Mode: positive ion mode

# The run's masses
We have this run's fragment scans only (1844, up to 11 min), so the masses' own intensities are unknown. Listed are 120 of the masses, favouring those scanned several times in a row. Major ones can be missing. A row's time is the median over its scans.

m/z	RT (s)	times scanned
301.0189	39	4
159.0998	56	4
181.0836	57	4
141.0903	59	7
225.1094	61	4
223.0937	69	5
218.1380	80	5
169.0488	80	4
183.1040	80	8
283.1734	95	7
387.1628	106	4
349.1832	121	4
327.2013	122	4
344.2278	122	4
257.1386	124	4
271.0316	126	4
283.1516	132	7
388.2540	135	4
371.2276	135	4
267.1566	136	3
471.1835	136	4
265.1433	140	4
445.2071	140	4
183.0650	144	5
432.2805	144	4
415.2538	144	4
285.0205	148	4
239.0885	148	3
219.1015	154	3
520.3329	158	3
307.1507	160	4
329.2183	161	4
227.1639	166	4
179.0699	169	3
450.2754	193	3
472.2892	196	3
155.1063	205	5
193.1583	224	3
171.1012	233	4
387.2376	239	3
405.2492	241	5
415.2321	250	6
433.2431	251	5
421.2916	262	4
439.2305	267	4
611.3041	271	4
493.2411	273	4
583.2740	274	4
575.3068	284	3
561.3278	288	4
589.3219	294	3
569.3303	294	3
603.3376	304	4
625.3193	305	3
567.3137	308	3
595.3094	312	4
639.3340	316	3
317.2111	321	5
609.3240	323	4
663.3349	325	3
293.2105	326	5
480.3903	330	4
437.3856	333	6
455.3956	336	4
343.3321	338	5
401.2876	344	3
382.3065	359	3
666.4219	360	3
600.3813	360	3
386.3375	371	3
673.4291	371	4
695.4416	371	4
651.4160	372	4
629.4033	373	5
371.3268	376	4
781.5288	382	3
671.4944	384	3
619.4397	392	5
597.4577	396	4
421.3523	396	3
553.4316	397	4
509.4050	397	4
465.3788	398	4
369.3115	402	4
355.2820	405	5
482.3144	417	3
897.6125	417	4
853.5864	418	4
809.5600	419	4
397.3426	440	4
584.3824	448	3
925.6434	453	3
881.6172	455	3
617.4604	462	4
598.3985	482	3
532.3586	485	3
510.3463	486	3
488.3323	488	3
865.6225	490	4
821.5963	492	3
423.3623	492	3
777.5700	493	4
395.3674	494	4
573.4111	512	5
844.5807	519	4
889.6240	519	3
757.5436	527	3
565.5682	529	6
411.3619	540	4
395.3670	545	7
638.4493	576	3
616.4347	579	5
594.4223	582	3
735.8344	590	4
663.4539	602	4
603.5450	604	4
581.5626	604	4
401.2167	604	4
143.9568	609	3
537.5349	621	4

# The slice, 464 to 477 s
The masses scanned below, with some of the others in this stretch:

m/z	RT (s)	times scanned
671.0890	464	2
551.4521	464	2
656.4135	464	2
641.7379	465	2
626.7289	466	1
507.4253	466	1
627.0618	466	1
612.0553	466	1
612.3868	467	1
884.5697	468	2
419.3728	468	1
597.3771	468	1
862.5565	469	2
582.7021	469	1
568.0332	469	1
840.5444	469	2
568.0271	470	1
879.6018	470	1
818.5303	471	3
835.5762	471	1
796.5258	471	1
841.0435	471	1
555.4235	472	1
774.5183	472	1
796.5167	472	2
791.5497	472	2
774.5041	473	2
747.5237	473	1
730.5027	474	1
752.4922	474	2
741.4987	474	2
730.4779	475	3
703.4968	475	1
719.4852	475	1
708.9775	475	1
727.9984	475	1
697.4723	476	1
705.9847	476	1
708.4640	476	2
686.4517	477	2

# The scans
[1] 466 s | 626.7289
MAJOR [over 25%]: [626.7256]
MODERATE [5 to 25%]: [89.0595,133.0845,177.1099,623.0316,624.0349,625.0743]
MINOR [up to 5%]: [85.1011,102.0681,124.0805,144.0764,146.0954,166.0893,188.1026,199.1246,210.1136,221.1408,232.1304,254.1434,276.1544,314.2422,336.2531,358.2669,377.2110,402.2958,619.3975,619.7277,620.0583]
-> Fragments with one fitting formula: 144.0764 C5H10N3O2+, 89.0595 C4H9O2+, 85.1011 C6H13+. Possible markers: 89.0595 (polyethylene glycol unit).

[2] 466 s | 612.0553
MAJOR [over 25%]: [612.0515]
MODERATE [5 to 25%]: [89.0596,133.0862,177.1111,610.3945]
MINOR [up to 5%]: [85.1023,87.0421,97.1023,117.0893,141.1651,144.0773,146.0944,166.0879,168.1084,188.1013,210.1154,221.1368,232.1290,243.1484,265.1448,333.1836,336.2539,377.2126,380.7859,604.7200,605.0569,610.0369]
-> Fragments with one fitting formula: 133.0862 C6H13O3+, 89.0596 C4H9O2+. Possible markers: 133.0862 (polyethylene glycol unit), 89.0596 (polyethylene glycol unit).

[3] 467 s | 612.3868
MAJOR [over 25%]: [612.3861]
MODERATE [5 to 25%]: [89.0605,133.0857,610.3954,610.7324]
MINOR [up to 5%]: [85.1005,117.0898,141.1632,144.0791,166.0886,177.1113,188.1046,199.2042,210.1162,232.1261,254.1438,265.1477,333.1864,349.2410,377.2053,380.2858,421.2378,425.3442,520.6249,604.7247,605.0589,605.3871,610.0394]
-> Fragments with one fitting formula: 141.1632 C10H21+, 133.0857 C6H13O3+, 85.1005 C6H13+. Possible markers: 133.0857 (polyethylene glycol unit).

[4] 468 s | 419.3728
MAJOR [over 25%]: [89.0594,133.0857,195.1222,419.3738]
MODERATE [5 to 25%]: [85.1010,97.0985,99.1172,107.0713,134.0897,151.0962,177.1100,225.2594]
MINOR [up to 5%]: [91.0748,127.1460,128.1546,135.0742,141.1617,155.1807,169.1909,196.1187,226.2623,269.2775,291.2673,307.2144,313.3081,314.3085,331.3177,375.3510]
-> Likely 2-[2-[2-(2-hexadecoxyethoxy)ethoxy]ethoxy]ethanol, CCCCCCCCCCCCCCCCOCCOCCOCCOCCO or a close isomer (C24H50O5, [M+H]+). (p = 0.73). Class: Organooxygen compounds.
Peaks: 85.1010 = C6H13+; 99.1172 = C7H15+; 151.0962 = C6H15O4+; 195.1222 = C8H19O5+; 313.3081 = C20H41O2+; 419.3738 = C24H51O5+ precursor

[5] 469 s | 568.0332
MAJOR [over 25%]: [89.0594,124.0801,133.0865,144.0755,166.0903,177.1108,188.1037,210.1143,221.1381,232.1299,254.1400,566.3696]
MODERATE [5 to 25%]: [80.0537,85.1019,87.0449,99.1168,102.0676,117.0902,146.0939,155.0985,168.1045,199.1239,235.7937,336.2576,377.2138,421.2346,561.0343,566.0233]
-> Fragments with one fitting formula: 99.1168 C7H15+, 89.0594 C4H9O2+. Possible markers: 89.0594 (polyethylene glycol unit).

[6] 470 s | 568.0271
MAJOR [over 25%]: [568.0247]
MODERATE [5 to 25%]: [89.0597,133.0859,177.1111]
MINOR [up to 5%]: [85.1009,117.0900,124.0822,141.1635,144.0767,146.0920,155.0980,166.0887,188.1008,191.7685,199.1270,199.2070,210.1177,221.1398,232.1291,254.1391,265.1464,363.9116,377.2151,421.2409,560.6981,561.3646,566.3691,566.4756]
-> Fragments with one fitting formula: 146.0920 C5H12N3O2+, 144.0767 C5H10N3O2+, 141.1635 C10H21+, 133.0859 C6H13O3+, 89.0597 C4H9O2+, 85.1009 C6H13+. Possible markers: 133.0859 (polyethylene glycol unit), 89.0597 (polyethylene glycol unit).

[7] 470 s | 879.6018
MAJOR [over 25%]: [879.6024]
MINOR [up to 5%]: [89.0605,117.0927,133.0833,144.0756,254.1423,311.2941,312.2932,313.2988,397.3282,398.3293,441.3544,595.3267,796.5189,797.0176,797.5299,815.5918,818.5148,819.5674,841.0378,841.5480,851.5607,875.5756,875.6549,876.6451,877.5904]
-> Best ion formula, uncertain: C44H88NaO15+. Another ion of the same compound would help confirm this.

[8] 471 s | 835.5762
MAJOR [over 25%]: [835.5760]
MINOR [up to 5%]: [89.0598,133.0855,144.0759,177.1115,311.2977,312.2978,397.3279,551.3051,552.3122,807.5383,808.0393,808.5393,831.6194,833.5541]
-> Best ion formula, uncertain: C42H84NaO14+. Another ion of the same compound would help confirm this.

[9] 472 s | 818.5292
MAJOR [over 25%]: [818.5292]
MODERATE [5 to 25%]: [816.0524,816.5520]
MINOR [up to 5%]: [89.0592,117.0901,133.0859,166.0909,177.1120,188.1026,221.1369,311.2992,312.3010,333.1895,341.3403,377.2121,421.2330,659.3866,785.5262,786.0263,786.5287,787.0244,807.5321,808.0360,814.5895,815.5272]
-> Best ion formula, uncertain: C46H77NO9P+. This scan alone may not settle the call.

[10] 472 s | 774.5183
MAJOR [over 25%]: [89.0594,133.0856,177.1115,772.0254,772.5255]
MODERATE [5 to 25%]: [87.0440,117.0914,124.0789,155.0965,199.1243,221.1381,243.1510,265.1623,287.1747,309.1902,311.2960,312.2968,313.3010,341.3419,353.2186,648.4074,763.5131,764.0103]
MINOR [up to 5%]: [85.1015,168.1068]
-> Fragments with one fitting formula: 133.0856 C6H13O3+, 117.0914 C6H13O2+, 89.0594 C4H9O2+, 87.0440 C4H7O2+. Possible markers: 133.0856 (polyethylene glycol unit), 89.0594 (polyethylene glycol unit).

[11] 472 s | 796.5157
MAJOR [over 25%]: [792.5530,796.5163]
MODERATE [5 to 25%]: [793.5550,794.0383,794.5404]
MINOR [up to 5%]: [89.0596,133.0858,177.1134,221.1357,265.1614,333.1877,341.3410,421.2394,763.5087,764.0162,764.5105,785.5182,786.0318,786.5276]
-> Fragments with one fitting formula: 133.0858 C6H13O3+, 89.0596 C4H9O2+.

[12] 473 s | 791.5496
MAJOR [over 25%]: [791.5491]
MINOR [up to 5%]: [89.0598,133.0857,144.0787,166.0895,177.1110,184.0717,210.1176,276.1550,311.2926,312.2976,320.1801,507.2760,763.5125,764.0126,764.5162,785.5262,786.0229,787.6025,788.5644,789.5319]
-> Best ion formula, uncertain: C40H80NaO13+. Another ion of the same compound would help confirm this.

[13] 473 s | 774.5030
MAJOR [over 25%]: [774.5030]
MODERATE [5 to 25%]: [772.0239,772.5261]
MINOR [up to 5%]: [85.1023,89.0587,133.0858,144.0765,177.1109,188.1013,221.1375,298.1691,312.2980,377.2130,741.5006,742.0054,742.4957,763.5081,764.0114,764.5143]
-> Fragments with one fitting formula: 144.0765 C5H10N3O2+, 133.0858 C6H13O3+. Possible markers: 133.0858 (polyethylene glycol unit).

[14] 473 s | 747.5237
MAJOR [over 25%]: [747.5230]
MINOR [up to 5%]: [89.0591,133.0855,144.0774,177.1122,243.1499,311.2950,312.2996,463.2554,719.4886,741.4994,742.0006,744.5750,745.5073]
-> [M+Na]+ of C38H76O12; a weak lead is CCCCCCCCCCCCCCCCCC(=O)OCCOCCOCCOCCOCCOCCOCCOCCOCCOCCO or something close to it. (p = 0.50).
Peaks: 89.0591 = C4H9O2+; 133.0855 = C6H13O3+; 311.2950 = C20H39O2+; 719.4886 = C36H72NaO12+; 747.5230 = C38H76NaO12+ precursor

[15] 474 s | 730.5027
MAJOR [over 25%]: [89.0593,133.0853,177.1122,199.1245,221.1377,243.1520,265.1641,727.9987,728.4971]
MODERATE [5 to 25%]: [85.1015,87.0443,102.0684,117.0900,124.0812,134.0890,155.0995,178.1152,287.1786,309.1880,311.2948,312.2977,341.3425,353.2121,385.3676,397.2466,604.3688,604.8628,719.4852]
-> Fragments with one fitting formula: 89.0593 C4H9O2+, 87.0443 C4H7O2+, 85.1015 C6H13+. Possible markers: 89.0593 (polyethylene glycol unit).

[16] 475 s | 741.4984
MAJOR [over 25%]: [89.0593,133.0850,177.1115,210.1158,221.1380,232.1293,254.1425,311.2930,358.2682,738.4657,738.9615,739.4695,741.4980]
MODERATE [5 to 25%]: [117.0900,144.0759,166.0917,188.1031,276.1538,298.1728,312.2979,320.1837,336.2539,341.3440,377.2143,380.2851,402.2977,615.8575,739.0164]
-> Fragments with one fitting formula: 144.0759 C5H10N3O2+, 89.0593 C4H9O2+. Possible markers: 89.0593 (polyethylene glycol unit).

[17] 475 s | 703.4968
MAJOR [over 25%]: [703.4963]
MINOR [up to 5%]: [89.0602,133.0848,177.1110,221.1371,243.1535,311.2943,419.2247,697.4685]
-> Ion C36H72NaO11+, likely [M+Na]+ of C36H72O11; structure open. This scan alone may not settle the call. (p = 0.80).
Peaks: 89.0602 = C4H9O2+; 133.0848 = C6H13O3+; 221.1371 = C10H21O5+; 311.2943 = C20H39O2+; 419.2247 = C18H36NaO9+; 703.4963 = C36H72NaO11+ precursor
Chance of each structure for C36H72O11 [M+Na]+: CCCCCCCCCCCCCCCCCC(=O)OCCOCCOCCOCCOCCOCCOCCOCCOCCO: 35%; not listed: 65%

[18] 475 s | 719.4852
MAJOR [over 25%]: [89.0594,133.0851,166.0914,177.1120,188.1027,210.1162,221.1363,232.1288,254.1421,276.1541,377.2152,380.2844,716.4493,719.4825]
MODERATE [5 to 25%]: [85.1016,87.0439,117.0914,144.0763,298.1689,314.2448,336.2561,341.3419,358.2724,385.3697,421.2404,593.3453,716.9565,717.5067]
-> Fragments with one fitting formula: 144.0763 C5H10N3O2+, 117.0914 C6H13O2+, 89.0594 C4H9O2+, 87.0439 C4H7O2+, 85.1016 C6H13+. Possible markers: 89.0594 (polyethylene glycol unit).

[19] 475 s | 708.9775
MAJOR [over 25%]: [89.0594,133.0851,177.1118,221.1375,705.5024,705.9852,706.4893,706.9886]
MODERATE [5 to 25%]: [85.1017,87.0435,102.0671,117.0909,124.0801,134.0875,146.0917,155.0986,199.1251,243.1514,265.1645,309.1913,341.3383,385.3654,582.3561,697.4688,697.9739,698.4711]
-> Fragments with one fitting formula: 146.0917 C5H12N3O2+, 117.0909 C6H13O2+, 89.0594 C4H9O2+, 87.0435 C4H7O2+, 85.1017 C6H13+. Possible markers: 89.0594 (polyethylene glycol unit).

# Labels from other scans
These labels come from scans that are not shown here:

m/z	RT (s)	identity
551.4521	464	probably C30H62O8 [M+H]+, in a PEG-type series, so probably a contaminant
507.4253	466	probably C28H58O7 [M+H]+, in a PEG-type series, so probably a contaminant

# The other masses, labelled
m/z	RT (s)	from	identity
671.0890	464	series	likely an ethoxylated polymer, one of a series 44.026 Da apart in neutral mass
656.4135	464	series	likely an ethoxylated polymer, one of a series 44.026 Da apart in neutral mass
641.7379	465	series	likely an ethoxylated polymer, one of a series 44.026 Da apart in neutral mass
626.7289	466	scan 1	unassigned
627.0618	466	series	likely an ethoxylated polymer, one of a series 44.026 Da apart in neutral mass
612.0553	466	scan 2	unassigned
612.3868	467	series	likely an ethoxylated polymer, one of a series 44.026 Da apart in neutral mass
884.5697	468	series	likely an ethoxylated polymer, one of a series 44.026 Da apart in neutral mass
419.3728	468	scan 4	likely 2-[2-[2-(2-hexadecoxyethoxy)ethoxy]ethoxy]ethanol or an isomer, C24H50O5 [M+H]+, usually a lab contaminant
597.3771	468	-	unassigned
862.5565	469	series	likely an ethoxylated polymer, one of a series 44.026 Da apart in neutral mass
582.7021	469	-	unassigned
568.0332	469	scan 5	unassigned
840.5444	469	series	likely an ethoxylated polymer, one of a series 44.026 Da apart in neutral mass
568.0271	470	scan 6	unassigned
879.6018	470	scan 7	tentatively C44H88NaO15+
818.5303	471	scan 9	tentatively C46H77NO9P+, in a PEG-type series, so probably a contaminant
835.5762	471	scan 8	tentatively C42H84NaO14+
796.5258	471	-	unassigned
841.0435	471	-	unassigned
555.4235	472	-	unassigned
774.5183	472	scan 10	unassigned
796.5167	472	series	likely an ethoxylated polymer, one of a series 44.026 Da apart in neutral mass
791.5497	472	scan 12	tentatively C40H80NaO13+
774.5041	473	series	likely an ethoxylated polymer, one of a series 44.026 Da apart in neutral mass
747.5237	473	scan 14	tentatively CCCCCCCCCCCCCCCCCC(=O)OCCOCCOCCOCCOCCOCCOCCOCCOCCOCCO or an isomer, C38H76O12 [M+Na]+, usually a lab contaminant
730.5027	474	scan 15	unassigned
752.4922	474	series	likely an ethoxylated polymer, one of a series 44.026 Da apart in neutral mass
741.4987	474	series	likely an ethoxylated polymer, one of a series 44.026 Da apart in neutral mass
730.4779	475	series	likely an ethoxylated polymer, one of a series 44.026 Da apart in neutral mass
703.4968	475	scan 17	probably C36H72O11 [M+Na]+
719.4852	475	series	likely an ethoxylated polymer, one of a series 44.026 Da apart in neutral mass
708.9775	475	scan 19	unassigned
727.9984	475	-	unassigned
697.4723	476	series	likely an ethoxylated polymer, one of a series 44.026 Da apart in neutral mass
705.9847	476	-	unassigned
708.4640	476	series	likely an ethoxylated polymer, one of a series 44.026 Da apart in neutral mass
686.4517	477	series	likely an ethoxylated polymer, one of a series 44.026 Da apart in neutral mass